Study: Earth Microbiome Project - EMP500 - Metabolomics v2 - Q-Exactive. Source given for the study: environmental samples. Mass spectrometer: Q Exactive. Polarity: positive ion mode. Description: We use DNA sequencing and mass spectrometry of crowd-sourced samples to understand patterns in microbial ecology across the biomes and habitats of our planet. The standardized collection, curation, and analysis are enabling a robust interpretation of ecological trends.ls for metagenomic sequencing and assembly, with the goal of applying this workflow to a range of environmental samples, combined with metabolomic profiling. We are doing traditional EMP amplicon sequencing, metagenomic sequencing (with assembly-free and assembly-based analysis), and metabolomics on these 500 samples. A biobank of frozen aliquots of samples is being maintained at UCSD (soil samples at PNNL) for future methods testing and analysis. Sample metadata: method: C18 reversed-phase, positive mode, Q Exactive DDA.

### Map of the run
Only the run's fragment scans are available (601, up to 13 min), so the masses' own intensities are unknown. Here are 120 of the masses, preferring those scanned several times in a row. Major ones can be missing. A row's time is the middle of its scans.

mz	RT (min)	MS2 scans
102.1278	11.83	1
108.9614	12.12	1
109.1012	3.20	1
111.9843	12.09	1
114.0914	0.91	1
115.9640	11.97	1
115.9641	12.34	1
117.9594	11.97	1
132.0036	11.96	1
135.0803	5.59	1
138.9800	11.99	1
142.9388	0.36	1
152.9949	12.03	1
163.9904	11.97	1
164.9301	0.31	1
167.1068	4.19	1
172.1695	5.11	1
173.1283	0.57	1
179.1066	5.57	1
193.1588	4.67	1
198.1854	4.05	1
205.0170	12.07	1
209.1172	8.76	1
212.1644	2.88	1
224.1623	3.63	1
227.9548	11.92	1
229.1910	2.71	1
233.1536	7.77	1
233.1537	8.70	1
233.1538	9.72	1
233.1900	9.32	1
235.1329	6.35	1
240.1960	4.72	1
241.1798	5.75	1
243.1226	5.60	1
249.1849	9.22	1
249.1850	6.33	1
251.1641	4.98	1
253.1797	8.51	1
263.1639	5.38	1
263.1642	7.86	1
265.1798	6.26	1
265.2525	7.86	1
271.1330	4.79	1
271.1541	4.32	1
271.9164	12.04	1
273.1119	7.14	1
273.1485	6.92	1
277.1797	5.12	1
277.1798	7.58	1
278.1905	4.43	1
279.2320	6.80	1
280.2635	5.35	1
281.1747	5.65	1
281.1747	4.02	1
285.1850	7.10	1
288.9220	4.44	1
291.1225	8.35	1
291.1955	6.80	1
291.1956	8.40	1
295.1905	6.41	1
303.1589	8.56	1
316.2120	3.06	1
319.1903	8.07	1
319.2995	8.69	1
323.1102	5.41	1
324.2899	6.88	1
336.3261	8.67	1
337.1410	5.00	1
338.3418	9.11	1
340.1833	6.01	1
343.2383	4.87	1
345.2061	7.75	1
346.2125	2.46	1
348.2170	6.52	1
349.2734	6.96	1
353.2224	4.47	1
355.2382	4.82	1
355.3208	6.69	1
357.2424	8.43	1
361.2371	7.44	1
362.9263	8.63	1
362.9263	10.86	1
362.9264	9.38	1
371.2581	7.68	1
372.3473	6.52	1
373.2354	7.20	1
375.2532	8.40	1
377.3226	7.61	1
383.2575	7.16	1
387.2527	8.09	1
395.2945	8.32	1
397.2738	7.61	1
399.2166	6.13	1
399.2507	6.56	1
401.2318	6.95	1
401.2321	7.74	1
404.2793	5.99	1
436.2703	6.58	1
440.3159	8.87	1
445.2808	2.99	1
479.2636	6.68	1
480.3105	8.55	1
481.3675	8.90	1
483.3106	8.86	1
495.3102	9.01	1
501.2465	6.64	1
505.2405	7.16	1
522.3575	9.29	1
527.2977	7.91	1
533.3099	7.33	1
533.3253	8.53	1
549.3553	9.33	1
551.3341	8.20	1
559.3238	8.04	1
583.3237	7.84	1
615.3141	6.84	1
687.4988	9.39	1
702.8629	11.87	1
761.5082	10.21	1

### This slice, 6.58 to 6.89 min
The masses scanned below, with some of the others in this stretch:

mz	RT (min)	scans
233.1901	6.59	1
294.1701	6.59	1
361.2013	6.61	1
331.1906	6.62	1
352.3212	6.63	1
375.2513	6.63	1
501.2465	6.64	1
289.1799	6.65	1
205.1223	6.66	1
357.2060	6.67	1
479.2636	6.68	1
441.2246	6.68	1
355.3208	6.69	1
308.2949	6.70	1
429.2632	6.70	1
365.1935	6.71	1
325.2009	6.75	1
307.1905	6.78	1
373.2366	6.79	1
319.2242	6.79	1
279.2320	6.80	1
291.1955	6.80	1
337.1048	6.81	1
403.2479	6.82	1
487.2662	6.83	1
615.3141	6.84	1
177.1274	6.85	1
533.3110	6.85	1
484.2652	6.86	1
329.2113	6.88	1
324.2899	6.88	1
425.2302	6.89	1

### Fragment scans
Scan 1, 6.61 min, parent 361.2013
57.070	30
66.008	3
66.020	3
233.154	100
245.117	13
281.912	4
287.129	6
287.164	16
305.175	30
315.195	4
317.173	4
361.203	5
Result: Ion formula C21H29O5+; adduct and structure open.
Fragment ions: 361.203: C21H29O5+ precursor | 315.195: C20H27O3+ (CH2O2 lost) | 305.175: C18H25O4+ (C3H4O lost) | 287.164: C18H23O3+ (C3H6O2 lost) | 287.129: C17H19O4+ (C4H10O lost) | 245.117: C15H17O3+ | 233.154: C15H21O2+ | 57.070: C4H9+

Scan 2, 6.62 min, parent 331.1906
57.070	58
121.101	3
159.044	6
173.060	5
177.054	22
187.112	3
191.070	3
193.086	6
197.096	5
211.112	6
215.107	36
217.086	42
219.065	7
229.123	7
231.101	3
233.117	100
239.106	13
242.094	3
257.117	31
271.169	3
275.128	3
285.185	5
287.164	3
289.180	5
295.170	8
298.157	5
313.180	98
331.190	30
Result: Ion formula C20H27O4+; adduct and structure open.
Fragment ions: 331.190: C20H27O4+ precursor | 313.180: C20H25O3+ (H2O lost) | 295.170: C20H23O2+ (2 H2O lost) | 289.180: C18H25O3+ (C2H2O lost) | 285.185: C19H25O2+ (CH2O2 lost) | 257.117: C16H17O3+ (C4H10O lost) | 233.117: C14H17O3+ (C6H10O lost) | 229.123: C15H17O2+ | 219.065: C12H11O4+ | 217.086: C13H13O3+ | 215.107: C14H15O2+ | 211.112: C15H15O+ | 197.096: C14H13O+ | 193.086: C11H13O3+ | 177.054: C10H9O3+ | 173.060: C11H9O2+ | 159.044: C10H7O2+ | 57.070: C4H9+

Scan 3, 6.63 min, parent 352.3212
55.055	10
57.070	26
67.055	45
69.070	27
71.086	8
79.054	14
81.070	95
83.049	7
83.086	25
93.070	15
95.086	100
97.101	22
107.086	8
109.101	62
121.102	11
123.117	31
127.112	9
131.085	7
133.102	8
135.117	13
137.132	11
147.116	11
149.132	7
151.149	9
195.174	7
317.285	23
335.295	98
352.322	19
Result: A weak lead: FA 22:3, C22H38O2, [M+NH4]+.
Fragment ions: 352.322: C22H42NO2+ precursor | 335.295: C22H39O2+ (NH3 lost) | 317.285: C22H37O+ (H2O + NH3 lost) | 195.174: C13H23O+ | 151.149: C11H19+ | 149.132: C11H17+ | 147.116: C11H15+ | 137.132: C10H17+ | 135.117: C10H15+ | 133.102: C10H13+ | 131.085: C10H11+ | 127.112: C8H15O+ | 123.117: C9H15+ | 121.102: C9H13+ | 109.101: C8H13+ | 107.086: C8H11+ | 97.101: C7H13+ | 95.086: C7H11+ | 93.070: C7H9+ | 83.086: C6H11+ | 83.049: C5H7O+ | 81.070: C6H9+ | 79.054: C6H7+ | 71.086: C5H11+ | 69.070: C5H9+ | 67.055: C5H7+ | 57.070: C4H9+ | 55.055: C4H7+

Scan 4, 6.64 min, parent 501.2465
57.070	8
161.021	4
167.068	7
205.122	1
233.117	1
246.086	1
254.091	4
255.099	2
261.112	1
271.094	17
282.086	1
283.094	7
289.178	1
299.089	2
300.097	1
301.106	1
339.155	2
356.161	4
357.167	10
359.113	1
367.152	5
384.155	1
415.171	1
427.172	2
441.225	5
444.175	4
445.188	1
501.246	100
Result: Ion C26H38NaO8+, likely [M+Na]+ of C26H38O8; structure open.
Fragment ions: 501.246: C26H38NaO8+ precursor | 444.175: C22H29NaO8+• | 441.225: C24H34NaO6+ (C2H4O2 lost) | 427.172: C22H28NaO7+ (C4H10O lost) | 415.171: C21H28NaO7+ (C5H10O lost) | 367.152: C20H24NaO5+ | 357.167: C19H26NaO5+ | 356.161: C19H25NaO5+• | 301.106: C15H18NaO5+ | 299.089: C15H16NaO5+ | 283.094: C15H16NaO4+ | 271.094: C14H16NaO4+ | 261.112: C15H17O4+ | 255.099: C14H16NaO3+ | 254.091: C14H15NaO3+• | 205.122: C13H17O2+ | 167.068: C7H12NaO3+ | 161.021: C7H6NaO3+ | 57.070: C4H9+

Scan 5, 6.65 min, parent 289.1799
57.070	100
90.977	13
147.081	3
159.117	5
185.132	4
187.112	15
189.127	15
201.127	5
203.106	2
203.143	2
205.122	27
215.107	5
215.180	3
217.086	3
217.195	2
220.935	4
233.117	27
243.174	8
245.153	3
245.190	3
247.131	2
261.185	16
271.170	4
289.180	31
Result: Ion formula C18H25O3+; adduct and structure open.
Fragment ions: 289.180: C18H25O3+ precursor | 261.185: C17H25O2+ (CO lost) | 243.174: C17H23O+ (CH2O2 lost) | 233.117: C14H17O3+ (C4H8 lost) | 215.107: C14H15O2+ (C4H10O lost) | 205.122: C13H17O2+ (C5H8O lost) | 201.127: C14H17O+ (C4H8O2 lost) | 189.127: C13H17O+ | 187.112: C13H15O+ | 185.132: C14H17+ | 159.117: C12H15+ | 57.070: C4H9+

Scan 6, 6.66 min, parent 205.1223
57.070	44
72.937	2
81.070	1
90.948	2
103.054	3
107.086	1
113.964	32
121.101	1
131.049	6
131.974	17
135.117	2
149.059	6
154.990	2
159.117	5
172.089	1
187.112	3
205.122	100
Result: Ion C13H17O2+, likely [M+H]+ of C13H16O2; structure open.
Fragment ions: 205.122: C13H17O2+ precursor | 187.112: C13H15O+ (H2O lost) | 159.117: C12H15+ (CH2O2 lost) | 149.059: C9H9O2+ (C4H8 lost) | 131.049: C9H7O+ (C4H10O lost) | 103.054: C8H7+ | 57.070: C4H9+

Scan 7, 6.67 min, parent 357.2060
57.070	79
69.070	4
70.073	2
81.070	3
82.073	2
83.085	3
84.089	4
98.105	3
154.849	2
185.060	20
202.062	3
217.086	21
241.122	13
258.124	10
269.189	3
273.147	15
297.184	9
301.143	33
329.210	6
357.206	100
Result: Ion formula C22H29O4+; adduct and structure open.
Fragment ions: 357.206: C22H29O4+ precursor | 329.210: C21H29O3+ (CO lost) | 301.143: C18H21O4+ (C4H8 lost) | 297.184: C20H25O2+ (C2H4O2 lost) | 241.122: C16H17O2+ | 217.086: C13H13O3+ | 185.060: C12H9O2+ | 83.085: C6H11+ | 69.070: C5H9+ | 57.070: C4H9+

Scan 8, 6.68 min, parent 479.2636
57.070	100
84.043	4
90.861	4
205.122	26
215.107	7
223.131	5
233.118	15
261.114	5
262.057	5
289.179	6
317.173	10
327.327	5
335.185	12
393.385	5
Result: Appears at about the same time as scan 4, and together they fit one molecule, C26H38O8, as [M+Na]+ there and [M+H]+ here. The ion is then C26H39O8+.
Fragment ions: 335.185: C19H27O5+ | 233.118: C14H17O3+ | 215.107: C14H15O2+ | 205.122: C13H17O2+ | 57.070: C4H9+

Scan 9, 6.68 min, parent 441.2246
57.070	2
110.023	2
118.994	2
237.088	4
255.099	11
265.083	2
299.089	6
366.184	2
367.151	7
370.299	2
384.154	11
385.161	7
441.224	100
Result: Ion formula C24H34NaO6+; adduct and structure open. This ion alone may not settle the call.
Fragment ions: 441.224: C24H34NaO6+ precursor | 385.161: C20H26NaO6+ (C4H8 lost) | 384.154: C20H25NaO6+• | 367.151: C20H24NaO5+ (C4H10O lost) | 299.089: C15H16NaO5+ | 265.083: C15H14NaO3+ | 255.099: C14H16NaO3+ | 237.088: C14H14NaO2+ | 57.070: C4H9+

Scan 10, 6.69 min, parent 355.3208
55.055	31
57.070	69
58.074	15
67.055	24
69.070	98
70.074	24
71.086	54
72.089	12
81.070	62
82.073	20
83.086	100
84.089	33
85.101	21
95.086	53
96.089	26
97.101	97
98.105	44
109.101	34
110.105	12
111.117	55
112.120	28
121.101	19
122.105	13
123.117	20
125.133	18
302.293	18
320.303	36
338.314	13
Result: Ion C22H43O3+, likely [M+H]+ of C22H42O3; structure open.
Fragment ions: 125.133: C9H17+ | 123.117: C9H15+ | 121.101: C9H13+ | 111.117: C8H15+ | 109.101: C8H13+ | 97.101: C7H13+ | 95.086: C7H11+ | 85.101: C6H13+ | 83.086: C6H11+ | 81.070: C6H9+ | 71.086: C5H11+ | 69.070: C5H9+ | 67.055: C5H7+ | 57.070: C4H9+ | 55.055: C4H7+

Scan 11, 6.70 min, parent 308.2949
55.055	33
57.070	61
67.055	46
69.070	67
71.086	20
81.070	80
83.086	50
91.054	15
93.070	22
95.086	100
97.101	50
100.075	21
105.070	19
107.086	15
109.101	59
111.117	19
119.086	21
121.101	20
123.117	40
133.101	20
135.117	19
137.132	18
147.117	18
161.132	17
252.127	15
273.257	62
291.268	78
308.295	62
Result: Ion C20H38NO+, likely [M+H]+ of C20H37NO; structure open.
Fragment ions: 308.295: C20H38NO+ precursor | 291.268: C20H35O+ (NH3 lost) | 273.257: C20H33+ (H2O + NH3 lost) | 161.132: C12H17+ | 147.117: C11H15+ | 137.132: C10H17+ | 135.117: C10H15+ | 133.101: C10H13+ | 123.117: C9H15+ | 121.101: C9H13+ | 119.086: C9H11+ | 111.117: C8H15+ | 109.101: C8H13+ | 107.086: C8H11+ | 105.070: C8H9+ | 100.075: C5H10NO+ | 97.101: C7H13+ | 95.086: C7H11+ | 93.070: C7H9+ | 91.054: C7H7+ | 83.086: C6H11+ | 81.070: C6H9+ | 71.086: C5H11+ | 69.070: C5H9+ | 67.055: C5H7+ | 57.070: C4H9+ | 55.055: C4H7+

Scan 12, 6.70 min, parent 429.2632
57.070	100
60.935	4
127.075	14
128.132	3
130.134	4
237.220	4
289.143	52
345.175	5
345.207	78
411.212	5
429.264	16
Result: Ion formula C26H37O5+; adduct and structure open.
Fragment ions: 429.264: C26H37O5+ precursor | 345.207: C21H29O4+ (C5H8O lost) | 289.143: C17H21O4+ | 127.075: C7H11O2+ | 57.070: C4H9+

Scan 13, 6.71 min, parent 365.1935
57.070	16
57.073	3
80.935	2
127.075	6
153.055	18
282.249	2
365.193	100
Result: Tentative formulas, best first: C18H30NaO6+ 0.09. By mass alone: 153.055 C8H9O3+, 127.075 C7H11O2+, 57.070 C4H9+.

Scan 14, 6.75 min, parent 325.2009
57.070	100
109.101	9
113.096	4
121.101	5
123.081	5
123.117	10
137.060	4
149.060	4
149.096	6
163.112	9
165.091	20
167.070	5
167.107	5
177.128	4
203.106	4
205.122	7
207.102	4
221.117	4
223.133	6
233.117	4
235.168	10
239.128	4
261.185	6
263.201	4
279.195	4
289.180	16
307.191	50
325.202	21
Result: Ion formula C18H29O5+; adduct and structure open.
Fragment ions: 325.202: C18H29O5+ precursor | 307.191: C18H27O4+ (H2O lost) | 289.180: C18H25O3+ (2 H2O lost) | 279.195: C17H27O3+ (CH2O2 lost) | 261.185: C17H25O2+ (CH2O2 + H2O lost) | 239.128: C13H19O4+ (C5H10O lost) | 223.133: C13H19O3+ | 205.122: C13H17O2+ | 177.128: C12H17O+ | 167.107: C10H15O2+ | 167.070: C9H11O3+ | 165.091: C10H13O2+ | 163.112: C11H15O+ | 149.096: C10H13O+ | 123.117: C9H15+ | 123.081: C8H11O+ | 121.101: C9H13+ | 109.101: C8H13+ | 57.070: C4H9+

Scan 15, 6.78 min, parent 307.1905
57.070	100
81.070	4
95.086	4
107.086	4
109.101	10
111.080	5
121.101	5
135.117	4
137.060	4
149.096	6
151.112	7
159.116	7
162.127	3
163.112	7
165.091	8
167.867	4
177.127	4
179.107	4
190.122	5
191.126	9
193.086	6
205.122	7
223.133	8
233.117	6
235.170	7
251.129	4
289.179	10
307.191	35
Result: Ion formula C18H27O4+; adduct and structure open.
Fragment ions: 307.191: C18H27O4+ precursor | 289.179: C18H25O3+ (H2O lost) | 235.170: C15H23O2+ (C3H4O2 lost) | 233.117: C14H17O3+ (C4H10O lost) | 223.133: C13H19O3+ (C5H8O lost) | 205.122: C13H17O2+ | 193.086: C11H13O3+ | 165.091: C10H13O2+ | 163.112: C11H15O+ | 159.116: C12H15+ | 151.112: C10H15O+ | 149.096: C10H13O+ | 135.117: C10H15+ | 121.101: C9H13+ | 111.080: C7H11O+ | 109.101: C8H13+ | 81.070: C6H9+ | 57.070: C4H9+

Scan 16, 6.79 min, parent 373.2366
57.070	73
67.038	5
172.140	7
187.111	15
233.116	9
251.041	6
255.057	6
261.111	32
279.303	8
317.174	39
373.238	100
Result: Ion formula C23H33O4+; adduct and structure open.
Fragment ions: 373.238: C23H33O4+ precursor | 317.174: C19H25O4+ (C4H8 lost) | 261.111: C15H17O4+ | 187.111: C13H15O+ | 57.070: C4H9+
Structure candidates for C23H32O4 [M+H]+, most likely first: COc1cc(-c2cc(OC)cc(C(C)(C)C)c2OC)c(O)c(C(C)(C)C)c1: 0.08 | COc1cc(C(C)(C)C)c(O)cc1-c1cc(OC)c(C(C)(C)C)cc1OC: 0.05 | COc1cc(C(C)(C)C)c(OC)cc1-c1cc(OC)c(C(C)(C)C)cc1O (in silico): 0.04 | none of these: 0.83

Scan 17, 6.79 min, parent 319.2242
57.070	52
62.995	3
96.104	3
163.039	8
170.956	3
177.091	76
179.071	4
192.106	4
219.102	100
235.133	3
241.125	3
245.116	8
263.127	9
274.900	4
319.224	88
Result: Ion formula C18H32NaO3+; adduct and structure open. This ion alone may not settle the call. Much of the strong signal is not assigned to this ion.

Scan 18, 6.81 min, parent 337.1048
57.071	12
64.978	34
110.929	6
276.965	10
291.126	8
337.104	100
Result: Best ion formula, uncertain: C18H18NaO5+. A better scan would help confirm this.

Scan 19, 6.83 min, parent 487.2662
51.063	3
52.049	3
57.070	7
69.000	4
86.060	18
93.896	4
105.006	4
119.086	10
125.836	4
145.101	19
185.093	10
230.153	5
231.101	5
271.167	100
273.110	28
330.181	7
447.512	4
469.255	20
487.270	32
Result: Neutral losses: H2O to 469.255. By mass alone: 145.101 C11H13+, 119.086 C9H11+, 86.060 C4H8NO+, 57.070 C4H9+.

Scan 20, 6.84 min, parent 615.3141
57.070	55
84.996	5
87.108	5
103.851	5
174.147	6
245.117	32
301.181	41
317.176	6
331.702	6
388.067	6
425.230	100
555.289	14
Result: Ion C32H48NaO10+, likely [M+Na]+ of C32H48O10; structure open.
Fragment ions: 425.230: C24H34NaO5+ | 245.117: C15H17O3+ | 57.070: C4H9+

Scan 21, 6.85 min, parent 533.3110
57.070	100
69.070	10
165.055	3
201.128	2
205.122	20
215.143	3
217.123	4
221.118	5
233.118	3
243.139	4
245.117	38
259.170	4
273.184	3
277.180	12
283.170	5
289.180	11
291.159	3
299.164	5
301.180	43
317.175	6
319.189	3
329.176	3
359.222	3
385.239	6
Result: Ion C30H45O8+, likely [M+H]+ of C30H44O8; structure open. Class: Prenol lipids.
Fragment ions: 385.239: C24H33O4+ | 317.175: C19H25O4+ | 301.180: C19H25O3+ | 299.164: C19H23O3+ | 289.180: C18H25O3+ | 283.170: C19H23O2+ | 277.180: C17H25O3+ | 259.170: C17H23O2+ | 245.117: C15H17O3+ | 243.139: C16H19O2+ | 221.118: C13H17O3+ | 205.122: C13H17O2+ | 69.070: C5H9+ | 57.070: C4H9+

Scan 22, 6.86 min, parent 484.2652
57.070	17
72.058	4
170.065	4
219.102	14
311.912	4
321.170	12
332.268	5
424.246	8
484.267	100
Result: Tentative formulas, best first: C23H38N3O8+ 0.13. By mass alone: 57.070 C4H9+.

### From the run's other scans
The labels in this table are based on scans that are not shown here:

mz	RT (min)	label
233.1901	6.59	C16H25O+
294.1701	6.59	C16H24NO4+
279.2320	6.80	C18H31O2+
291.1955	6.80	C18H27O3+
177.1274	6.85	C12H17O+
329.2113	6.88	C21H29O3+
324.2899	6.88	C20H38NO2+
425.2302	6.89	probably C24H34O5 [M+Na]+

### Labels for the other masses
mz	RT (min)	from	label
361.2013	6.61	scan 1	C21H29O5+
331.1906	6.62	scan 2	C20H27O4+
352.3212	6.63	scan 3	tentatively FA 22:3, C22H38O2 [M+NH4]+
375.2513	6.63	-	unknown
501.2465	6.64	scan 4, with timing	probably [M+Na]+ of the molecule that gives 479.2636 (C26H38O8)
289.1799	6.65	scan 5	C18H25O3+
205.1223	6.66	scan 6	probably C13H16O2 [M+H]+
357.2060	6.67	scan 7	C22H29O4+
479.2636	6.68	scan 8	probably C26H38O8 [M+H]+
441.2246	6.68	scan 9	probably C24H34NaO6+
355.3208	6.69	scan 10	probably C22H42O3 [M+H]+
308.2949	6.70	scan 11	probably C20H37NO [M+H]+
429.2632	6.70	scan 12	C26H37O5+
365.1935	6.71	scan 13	unknown
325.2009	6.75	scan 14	C18H29O5+
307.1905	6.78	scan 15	C18H27O4+
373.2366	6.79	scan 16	C23H33O4+
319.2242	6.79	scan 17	probably C18H32NaO3+ (the spectrum may be mixed)
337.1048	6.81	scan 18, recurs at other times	tentatively C18H18NaO5+ (perhaps background, or a peak's tail)
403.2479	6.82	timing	probably [M+H]+ of the molecule that gives 425.2302 (C24H34O5)
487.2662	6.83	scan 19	unknown
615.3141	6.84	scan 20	probably C32H48O10 [M+Na]+
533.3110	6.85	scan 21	probably C30H44O8 [M+H]+
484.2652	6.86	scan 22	unknown

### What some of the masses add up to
- At 6.68 min, 2 masses probably come from one molecule, C26H38O8: 479.2636 [M+H]+ and 501.2465 [M+Na]+.
- At 6.89 min, 2 masses probably come from one molecule, C24H34O5: 425.2302 [M+Na]+ and 403.2479 [M+H]+.